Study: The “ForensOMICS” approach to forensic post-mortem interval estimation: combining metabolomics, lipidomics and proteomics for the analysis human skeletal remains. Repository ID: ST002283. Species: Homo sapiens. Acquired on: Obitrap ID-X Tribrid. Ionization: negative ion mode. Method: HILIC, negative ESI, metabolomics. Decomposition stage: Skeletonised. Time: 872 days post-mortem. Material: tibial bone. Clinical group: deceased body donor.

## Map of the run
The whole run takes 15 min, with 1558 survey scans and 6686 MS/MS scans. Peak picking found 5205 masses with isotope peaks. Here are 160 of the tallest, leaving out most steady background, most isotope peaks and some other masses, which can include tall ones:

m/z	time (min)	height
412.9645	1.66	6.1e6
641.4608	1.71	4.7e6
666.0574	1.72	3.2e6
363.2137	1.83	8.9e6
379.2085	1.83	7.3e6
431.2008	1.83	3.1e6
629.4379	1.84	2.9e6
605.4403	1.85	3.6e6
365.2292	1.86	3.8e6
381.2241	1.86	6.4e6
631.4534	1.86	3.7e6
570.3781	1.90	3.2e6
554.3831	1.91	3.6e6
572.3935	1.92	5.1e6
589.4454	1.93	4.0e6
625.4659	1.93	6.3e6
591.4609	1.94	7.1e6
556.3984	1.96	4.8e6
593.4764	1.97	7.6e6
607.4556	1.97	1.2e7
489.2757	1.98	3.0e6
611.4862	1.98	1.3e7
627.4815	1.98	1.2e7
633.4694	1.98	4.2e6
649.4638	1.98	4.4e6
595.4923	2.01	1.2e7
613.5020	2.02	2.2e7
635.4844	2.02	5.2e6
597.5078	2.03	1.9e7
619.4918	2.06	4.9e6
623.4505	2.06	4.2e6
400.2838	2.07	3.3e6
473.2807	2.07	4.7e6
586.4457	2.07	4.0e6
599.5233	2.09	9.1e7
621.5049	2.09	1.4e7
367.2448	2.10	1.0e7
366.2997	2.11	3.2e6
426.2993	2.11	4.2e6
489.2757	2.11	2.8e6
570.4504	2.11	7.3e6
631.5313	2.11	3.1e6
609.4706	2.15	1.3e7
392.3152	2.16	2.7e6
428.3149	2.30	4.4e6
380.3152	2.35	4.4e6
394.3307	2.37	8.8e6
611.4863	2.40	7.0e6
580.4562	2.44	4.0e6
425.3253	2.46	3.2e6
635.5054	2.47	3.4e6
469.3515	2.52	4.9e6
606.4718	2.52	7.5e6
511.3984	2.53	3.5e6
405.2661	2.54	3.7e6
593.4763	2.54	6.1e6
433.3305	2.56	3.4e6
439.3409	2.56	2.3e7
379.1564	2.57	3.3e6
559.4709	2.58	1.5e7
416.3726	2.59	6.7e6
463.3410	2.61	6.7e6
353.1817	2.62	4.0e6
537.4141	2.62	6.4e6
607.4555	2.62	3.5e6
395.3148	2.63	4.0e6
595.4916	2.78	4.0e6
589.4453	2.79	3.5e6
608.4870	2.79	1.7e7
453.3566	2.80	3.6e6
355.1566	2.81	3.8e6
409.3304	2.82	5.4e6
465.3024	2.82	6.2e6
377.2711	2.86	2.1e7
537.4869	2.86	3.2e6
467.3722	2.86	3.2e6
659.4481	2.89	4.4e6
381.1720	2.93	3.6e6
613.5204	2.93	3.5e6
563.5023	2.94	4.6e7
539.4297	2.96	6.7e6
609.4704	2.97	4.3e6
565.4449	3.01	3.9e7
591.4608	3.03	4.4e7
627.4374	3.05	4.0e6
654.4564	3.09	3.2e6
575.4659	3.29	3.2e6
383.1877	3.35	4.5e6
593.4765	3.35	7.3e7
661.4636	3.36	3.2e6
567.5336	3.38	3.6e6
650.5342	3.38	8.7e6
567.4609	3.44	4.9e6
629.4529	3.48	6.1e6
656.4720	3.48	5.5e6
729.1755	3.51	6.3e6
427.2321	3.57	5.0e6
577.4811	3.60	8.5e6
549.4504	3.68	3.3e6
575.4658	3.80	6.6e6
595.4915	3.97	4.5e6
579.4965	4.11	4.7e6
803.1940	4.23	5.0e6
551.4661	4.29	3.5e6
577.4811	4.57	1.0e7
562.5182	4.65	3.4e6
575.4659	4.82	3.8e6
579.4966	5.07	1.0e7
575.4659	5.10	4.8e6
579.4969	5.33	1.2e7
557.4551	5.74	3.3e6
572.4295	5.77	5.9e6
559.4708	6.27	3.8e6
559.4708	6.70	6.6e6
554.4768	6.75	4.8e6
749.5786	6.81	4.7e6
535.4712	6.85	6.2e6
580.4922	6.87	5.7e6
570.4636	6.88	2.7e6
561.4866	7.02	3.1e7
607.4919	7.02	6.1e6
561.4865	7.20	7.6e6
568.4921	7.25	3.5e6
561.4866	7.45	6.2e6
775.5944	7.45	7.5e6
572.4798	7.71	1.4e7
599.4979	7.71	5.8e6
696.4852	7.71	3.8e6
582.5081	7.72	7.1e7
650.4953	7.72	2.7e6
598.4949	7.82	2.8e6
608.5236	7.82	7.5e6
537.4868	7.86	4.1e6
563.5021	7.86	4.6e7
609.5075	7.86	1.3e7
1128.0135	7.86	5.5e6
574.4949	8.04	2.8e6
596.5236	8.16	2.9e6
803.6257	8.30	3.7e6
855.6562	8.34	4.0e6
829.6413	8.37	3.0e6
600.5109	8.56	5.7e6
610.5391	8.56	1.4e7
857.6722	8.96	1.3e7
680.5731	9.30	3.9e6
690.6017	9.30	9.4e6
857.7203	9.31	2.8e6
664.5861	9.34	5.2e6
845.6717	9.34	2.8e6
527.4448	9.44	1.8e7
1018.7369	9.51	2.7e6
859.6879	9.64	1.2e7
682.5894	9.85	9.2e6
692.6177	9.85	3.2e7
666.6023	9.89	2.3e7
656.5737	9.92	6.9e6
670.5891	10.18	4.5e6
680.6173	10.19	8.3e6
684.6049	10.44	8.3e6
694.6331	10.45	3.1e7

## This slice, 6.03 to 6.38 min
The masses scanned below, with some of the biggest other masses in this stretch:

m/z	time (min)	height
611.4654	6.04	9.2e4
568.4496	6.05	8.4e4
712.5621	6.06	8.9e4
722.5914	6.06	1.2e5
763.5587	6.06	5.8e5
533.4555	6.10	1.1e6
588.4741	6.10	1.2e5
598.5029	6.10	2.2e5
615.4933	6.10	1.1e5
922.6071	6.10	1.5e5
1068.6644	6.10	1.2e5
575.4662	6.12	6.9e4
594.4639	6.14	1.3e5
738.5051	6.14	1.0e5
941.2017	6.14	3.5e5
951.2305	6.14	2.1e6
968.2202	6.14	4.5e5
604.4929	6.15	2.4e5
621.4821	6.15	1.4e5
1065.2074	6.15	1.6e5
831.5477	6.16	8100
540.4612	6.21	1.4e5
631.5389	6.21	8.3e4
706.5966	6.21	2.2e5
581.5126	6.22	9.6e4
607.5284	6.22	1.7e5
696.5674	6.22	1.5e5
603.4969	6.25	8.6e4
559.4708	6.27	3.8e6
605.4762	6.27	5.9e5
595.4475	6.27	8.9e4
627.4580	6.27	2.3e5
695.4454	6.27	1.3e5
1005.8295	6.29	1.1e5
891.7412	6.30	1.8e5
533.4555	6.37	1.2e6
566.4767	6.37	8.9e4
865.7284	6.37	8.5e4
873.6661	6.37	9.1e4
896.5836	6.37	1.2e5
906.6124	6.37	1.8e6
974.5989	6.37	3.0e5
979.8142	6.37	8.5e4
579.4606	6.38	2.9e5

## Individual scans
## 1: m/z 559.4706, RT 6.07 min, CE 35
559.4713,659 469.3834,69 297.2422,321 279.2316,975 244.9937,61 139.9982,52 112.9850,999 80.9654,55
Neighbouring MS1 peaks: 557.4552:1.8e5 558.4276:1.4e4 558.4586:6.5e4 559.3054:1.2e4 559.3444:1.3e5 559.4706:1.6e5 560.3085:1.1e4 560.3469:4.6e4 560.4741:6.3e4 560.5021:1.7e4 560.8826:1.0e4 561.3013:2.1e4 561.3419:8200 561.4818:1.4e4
The ion is C36H63O4-. A better scan would help confirm this. Estimated probability 0.97.
Annotated peaks:
  279.2316 = C18H31O2-
  297.2422 = C18H33O3-
  559.4713 = C36H63O4- (precursor)

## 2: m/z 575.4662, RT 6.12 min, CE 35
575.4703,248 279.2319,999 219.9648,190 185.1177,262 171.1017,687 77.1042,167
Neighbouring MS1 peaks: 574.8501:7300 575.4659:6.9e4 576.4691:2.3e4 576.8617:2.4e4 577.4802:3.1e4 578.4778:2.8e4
Ion formula probably C36H63O5-. Another ion of the same compound would help confirm this. Estimated probability 0.58.
Annotated peaks:
  171.1017 = C9H15O3-
  185.1177 = C10H17O3-
  279.2319 = C18H31O2-
  575.4703 = C36H63O5- (precursor)

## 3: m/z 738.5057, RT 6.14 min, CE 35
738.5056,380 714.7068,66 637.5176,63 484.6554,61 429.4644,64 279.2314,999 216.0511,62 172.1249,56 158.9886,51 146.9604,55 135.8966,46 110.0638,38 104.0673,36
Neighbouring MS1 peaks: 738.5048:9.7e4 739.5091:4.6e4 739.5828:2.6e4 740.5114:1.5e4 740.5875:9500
Likely the lipid PE 36:4 (C41H74NO8P, [M-H]-). Estimated probability 0.74.
Annotated peaks:
  279.2314 = C18H31O2-
  738.5056 = C41H73NO8P- (precursor)

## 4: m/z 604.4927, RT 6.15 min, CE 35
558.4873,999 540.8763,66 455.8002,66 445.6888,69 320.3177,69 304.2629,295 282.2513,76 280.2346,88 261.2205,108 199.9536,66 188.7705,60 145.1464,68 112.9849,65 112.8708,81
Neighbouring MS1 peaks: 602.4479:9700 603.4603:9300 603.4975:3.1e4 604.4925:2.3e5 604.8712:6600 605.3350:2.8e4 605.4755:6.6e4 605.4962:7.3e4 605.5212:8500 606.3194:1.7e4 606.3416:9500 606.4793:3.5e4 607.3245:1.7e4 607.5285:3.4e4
Ion formula probably C37H66NO5-. A better scan would help confirm this. Estimated probability 0.74.
Annotated peaks:
  261.2205 = C18H29O-
  304.2629 = C20H34NO-
  558.4873 = C36H64NO3- (loss of CH2O2)

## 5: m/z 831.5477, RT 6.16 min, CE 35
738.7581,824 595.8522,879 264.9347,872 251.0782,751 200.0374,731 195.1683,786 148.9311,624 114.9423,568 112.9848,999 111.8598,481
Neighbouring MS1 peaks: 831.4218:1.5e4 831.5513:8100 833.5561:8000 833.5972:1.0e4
Ion formula probably C41H81N2NaO11P-. Another ion of the same compound would help confirm this. Some main peaks are unassigned, so the spectrum may be mixed. The spectrum may be mixed.

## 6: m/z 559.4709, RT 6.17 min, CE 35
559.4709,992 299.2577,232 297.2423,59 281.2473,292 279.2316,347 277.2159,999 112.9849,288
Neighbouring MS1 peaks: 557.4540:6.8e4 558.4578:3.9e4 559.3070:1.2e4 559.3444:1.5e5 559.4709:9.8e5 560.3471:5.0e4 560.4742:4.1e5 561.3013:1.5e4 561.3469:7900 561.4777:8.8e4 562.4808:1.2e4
The ion is C36H63O4-. Estimated probability 1.00.
Annotated peaks:
  277.2159 = C18H29O2-
  279.2316 = C18H31O2-
  281.2473 = C18H33O2-
  297.2423 = C18H33O3-
  299.2577 = C18H35O3-
  559.4709 = C36H63O4- (precursor)

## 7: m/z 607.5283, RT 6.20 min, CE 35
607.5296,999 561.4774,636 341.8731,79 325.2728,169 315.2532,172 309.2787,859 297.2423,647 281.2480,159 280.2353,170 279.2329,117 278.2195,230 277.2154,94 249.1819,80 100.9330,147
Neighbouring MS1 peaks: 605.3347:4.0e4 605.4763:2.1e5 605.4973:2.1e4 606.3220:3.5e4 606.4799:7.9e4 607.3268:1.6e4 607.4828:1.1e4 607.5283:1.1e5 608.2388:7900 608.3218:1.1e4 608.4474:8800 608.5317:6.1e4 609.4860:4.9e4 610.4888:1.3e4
Ion formula probably C38H71O5-. Estimated probability 0.62.
Annotated peaks:
  277.2154 = C18H29O2-
  279.2329 = C18H31O2-
  281.2480 = C18H33O2-
  297.2423 = C18H33O3-
  309.2787 = C20H37O2-
  315.2532 = C18H35O4-
  325.2728 = C20H37O3-
  607.5296 = C38H71O5- (precursor)

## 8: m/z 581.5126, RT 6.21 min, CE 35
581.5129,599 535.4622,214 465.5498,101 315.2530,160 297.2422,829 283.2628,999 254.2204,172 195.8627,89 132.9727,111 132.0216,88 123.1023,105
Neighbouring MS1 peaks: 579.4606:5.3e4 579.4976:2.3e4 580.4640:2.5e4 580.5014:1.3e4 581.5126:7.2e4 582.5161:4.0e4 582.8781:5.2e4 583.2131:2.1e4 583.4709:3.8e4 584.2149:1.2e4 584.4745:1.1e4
The ion is C36H69O5-. Estimated probability 0.97.
Annotated peaks:
  283.2628 = C18H35O2-
  297.2422 = C18H33O3-
  315.2530 = C18H35O4-
  581.5129 = C36H69O5- (precursor)

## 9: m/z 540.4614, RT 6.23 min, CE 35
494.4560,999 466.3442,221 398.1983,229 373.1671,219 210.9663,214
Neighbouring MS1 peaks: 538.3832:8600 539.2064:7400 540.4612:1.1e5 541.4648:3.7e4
The ion is C32H62NO5-. Estimated probability 0.91.
Annotated peaks:
  494.4560 = C31H60NO3- (loss of CH2O2)

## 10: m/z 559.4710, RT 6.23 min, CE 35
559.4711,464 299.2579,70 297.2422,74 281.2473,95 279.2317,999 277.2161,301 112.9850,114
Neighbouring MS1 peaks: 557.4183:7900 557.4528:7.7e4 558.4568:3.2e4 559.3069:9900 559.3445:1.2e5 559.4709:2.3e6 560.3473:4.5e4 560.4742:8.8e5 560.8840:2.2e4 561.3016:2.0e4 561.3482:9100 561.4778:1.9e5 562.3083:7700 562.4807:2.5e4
The ion is C36H63O4-. Estimated probability 1.00.
Annotated peaks:
  277.2161 = C18H29O2-
  279.2317 = C18H31O2-
  281.2473 = C18H33O2-
  297.2422 = C18H33O3-
  299.2579 = C18H35O3-
  559.4711 = C36H63O4- (precursor)

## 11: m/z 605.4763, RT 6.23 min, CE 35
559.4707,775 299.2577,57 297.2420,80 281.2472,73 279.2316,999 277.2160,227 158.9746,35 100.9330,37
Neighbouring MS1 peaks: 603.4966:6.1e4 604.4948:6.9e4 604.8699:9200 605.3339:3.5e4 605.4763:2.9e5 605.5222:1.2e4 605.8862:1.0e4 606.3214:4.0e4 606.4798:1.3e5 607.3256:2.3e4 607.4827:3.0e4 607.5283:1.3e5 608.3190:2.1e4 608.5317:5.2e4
The ion is C37H65O6-. Estimated probability 0.97.
Annotated peaks:
  277.2160 = C18H29O2-
  279.2316 = C18H31O2-
  281.2472 = C18H33O2-
  297.2420 = C18H33O3-
  299.2577 = C18H35O3-
  559.4707 = C36H63O4- (loss of CH2O2)

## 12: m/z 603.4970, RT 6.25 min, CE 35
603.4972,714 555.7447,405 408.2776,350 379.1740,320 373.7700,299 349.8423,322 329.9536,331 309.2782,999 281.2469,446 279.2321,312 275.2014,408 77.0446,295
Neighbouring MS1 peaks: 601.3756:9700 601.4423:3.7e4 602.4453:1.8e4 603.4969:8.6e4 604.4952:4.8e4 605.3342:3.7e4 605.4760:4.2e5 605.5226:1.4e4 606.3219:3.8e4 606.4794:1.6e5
The ion is C36H68NaO5-. Another ion of the same compound would help confirm this.

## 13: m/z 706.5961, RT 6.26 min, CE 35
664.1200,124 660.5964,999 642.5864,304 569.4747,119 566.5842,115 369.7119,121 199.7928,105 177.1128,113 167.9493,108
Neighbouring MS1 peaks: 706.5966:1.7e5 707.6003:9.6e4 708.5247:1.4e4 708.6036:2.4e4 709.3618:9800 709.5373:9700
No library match. Formula candidates: C43H80NO6-, score 0.67. If C43H80NO6-: fragments: 660.5964 C42H78NO4-, 642.5864 C42H76NO3-, 569.4747 C34H65O6-, 566.5842 C37H76NO2-.

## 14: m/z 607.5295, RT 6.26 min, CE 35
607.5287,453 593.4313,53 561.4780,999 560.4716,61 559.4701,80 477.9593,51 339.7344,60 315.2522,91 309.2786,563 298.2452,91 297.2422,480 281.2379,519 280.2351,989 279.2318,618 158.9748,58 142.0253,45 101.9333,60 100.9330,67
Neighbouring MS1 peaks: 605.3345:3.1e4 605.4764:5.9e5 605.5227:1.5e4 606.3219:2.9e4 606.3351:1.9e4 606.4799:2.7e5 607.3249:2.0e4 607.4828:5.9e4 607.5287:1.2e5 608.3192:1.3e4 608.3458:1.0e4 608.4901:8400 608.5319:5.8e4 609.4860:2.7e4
Ion formula probably C38H71O5-. Some main peaks are unassigned, so the spectrum may be mixed.

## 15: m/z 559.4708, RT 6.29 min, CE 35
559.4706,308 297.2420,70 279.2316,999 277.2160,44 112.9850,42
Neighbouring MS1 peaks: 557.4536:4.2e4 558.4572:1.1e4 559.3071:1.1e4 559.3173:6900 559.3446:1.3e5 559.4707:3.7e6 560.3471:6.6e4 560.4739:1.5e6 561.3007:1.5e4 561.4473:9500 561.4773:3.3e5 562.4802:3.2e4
The ion is C36H63O4-. Estimated probability 1.00.
Annotated peaks:
  277.2160 = C18H29O2-
  279.2316 = C18H31O2-
  297.2420 = C18H33O3-
  559.4706 = C36H63O4- (precursor)

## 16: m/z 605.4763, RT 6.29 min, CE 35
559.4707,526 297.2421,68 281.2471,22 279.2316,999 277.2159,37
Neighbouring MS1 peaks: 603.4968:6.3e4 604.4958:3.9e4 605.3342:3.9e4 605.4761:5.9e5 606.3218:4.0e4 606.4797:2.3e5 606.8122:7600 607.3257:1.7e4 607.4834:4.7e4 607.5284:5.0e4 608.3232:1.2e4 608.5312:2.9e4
The ion is C37H65O6-. Estimated probability 0.97. Class: Fatty Acyls.
Annotated peaks:
  279.2316 = C18H31O2-
  297.2421 = C18H33O3-
  559.4707 = C36H63O4- (loss of CH2O2)

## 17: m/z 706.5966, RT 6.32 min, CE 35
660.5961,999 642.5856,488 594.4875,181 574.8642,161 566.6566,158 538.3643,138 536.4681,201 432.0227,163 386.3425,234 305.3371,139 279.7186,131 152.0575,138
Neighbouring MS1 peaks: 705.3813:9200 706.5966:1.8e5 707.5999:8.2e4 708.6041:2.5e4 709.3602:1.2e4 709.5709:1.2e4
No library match. Formula candidates: C43H80NO6-, score 0.54. If C43H80NO6-: fragment formulas: 660.5961 C42H78NO4-, 642.5856 C42H76NO3-, 536.4681 C33H62NO4-, 386.3425 C26H44NO-.

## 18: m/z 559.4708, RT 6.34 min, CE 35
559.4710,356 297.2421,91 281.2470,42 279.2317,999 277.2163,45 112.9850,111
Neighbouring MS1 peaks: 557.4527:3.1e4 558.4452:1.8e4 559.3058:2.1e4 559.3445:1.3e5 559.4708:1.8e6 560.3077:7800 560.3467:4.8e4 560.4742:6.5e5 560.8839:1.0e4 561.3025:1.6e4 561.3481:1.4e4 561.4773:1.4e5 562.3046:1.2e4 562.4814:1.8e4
The ion is C36H63O4-. Estimated probability 0.99. Class: Fatty Acyls.
Annotated peaks:
  277.2163 = C18H29O2-
  279.2317 = C18H31O2-
  281.2470 = C18H33O2-
  297.2421 = C18H33O3-
  559.4710 = C36H63O4- (precursor)

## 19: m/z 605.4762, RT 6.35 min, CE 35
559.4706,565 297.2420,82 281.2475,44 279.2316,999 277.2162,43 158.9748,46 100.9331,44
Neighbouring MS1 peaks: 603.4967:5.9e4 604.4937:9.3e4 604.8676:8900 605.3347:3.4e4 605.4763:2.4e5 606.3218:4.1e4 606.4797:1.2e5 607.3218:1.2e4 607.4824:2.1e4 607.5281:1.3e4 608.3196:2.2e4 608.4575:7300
The ion is C37H65O6-. Estimated probability 0.97. Class: Fatty Acyls.
Annotated peaks:
  277.2162 = C18H29O2-
  279.2316 = C18H31O2-
  281.2475 = C18H33O2-
  297.2420 = C18H33O3-
  559.4706 = C36H63O4- (loss of CH2O2)

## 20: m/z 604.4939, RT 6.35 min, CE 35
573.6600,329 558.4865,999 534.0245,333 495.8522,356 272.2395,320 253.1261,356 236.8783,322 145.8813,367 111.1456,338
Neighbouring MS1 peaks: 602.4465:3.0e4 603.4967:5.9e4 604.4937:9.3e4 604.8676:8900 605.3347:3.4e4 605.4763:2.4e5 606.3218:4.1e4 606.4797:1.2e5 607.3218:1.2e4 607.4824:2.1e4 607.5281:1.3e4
Ion formula probably C37H66NO5-. Some main peaks are unassigned, so the spectrum may be mixed.

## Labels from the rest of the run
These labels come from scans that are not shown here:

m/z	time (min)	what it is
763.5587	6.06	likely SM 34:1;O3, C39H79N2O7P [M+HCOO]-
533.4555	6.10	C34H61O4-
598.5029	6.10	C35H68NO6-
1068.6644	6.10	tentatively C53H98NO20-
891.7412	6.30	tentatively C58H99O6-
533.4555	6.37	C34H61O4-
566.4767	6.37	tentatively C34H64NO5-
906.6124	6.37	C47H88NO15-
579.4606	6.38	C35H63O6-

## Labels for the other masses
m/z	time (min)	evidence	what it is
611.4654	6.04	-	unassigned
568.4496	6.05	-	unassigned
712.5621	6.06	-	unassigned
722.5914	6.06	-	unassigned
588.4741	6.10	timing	probably [M+Cl]- of the molecule that gives 598.5029 (C34H67NO4)
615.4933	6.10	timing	probably [M+NO3]- of the molecule that gives 598.5029 (C34H67NO4)
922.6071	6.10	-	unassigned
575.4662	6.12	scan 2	tentatively C36H63O5-
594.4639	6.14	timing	probably [M+Cl]- of the molecule that gives 604.4929 (tentatively C36H65NO3)
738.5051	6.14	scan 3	likely PE 36:4, C41H74NO8P [M-H]-
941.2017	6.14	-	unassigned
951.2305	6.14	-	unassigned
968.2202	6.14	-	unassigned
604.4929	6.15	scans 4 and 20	tentatively C37H66NO5-, which with 594.4639 and 621.4821 fits [M+HCOO]- of C36H65NO3
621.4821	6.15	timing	probably [M+NO3]- of the molecule that gives 604.4929 (tentatively C36H65NO3)
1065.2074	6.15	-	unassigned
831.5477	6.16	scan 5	tentatively C41H81N2NaO11P- (the spectrum may be mixed)
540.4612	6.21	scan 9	C32H62NO5-
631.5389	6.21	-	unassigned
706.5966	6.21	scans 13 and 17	unassigned
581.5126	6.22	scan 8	C36H69O5-
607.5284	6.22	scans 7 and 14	tentatively C38H71O5-
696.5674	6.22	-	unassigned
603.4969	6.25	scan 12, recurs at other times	probably C36H68NaO5- (perhaps background, or a peak's tail)
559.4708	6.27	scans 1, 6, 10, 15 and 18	probably C36H63O4-, which with 595.4475 and 627.4580 fits [M-H]- of C36H64O4
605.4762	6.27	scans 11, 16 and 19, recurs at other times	C37H65O6- (perhaps background, or a peak's tail)
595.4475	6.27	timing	probably [M+Cl]- of the molecule that gives 559.4708 (C36H64O4)
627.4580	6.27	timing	probably [M-H+HCOONa]- of the molecule that gives 559.4708 (C36H64O4)
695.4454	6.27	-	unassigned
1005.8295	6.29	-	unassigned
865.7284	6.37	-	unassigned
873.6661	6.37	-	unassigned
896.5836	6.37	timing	probably [M+Cl]- of the molecule that gives 906.6124 (C46H87NO13)
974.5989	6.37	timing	probably [M+HCOO+HCOONa]- of the molecule that gives 906.6124 (C46H87NO13)
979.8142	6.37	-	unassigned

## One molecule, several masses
- At 6.10 min, 3 masses probably come from one molecule, C34H67NO4: 598.5029 [M+HCOO]-, 588.4741 [M+Cl]- and 615.4933 [M+NO3]-.
- At 6.15 min, 3 masses probably come from one molecule, C36H65NO3: 604.4929 [M+HCOO]-, 594.4639 [M+Cl]- and 621.4821 [M+NO3]-.
- At 6.27 min, 3 masses probably come from one molecule, C36H64O4: 559.4708 [M-H]-, 595.4475 [M+Cl]- and 627.4580 [M-H+HCOONa]-.
- At 6.37 min, 3 masses probably come from one molecule, C46H87NO13: 906.6124 [M+HCOO]-, 896.5836 [M+Cl]- and 974.5989 [M+HCOO+HCOONa]-.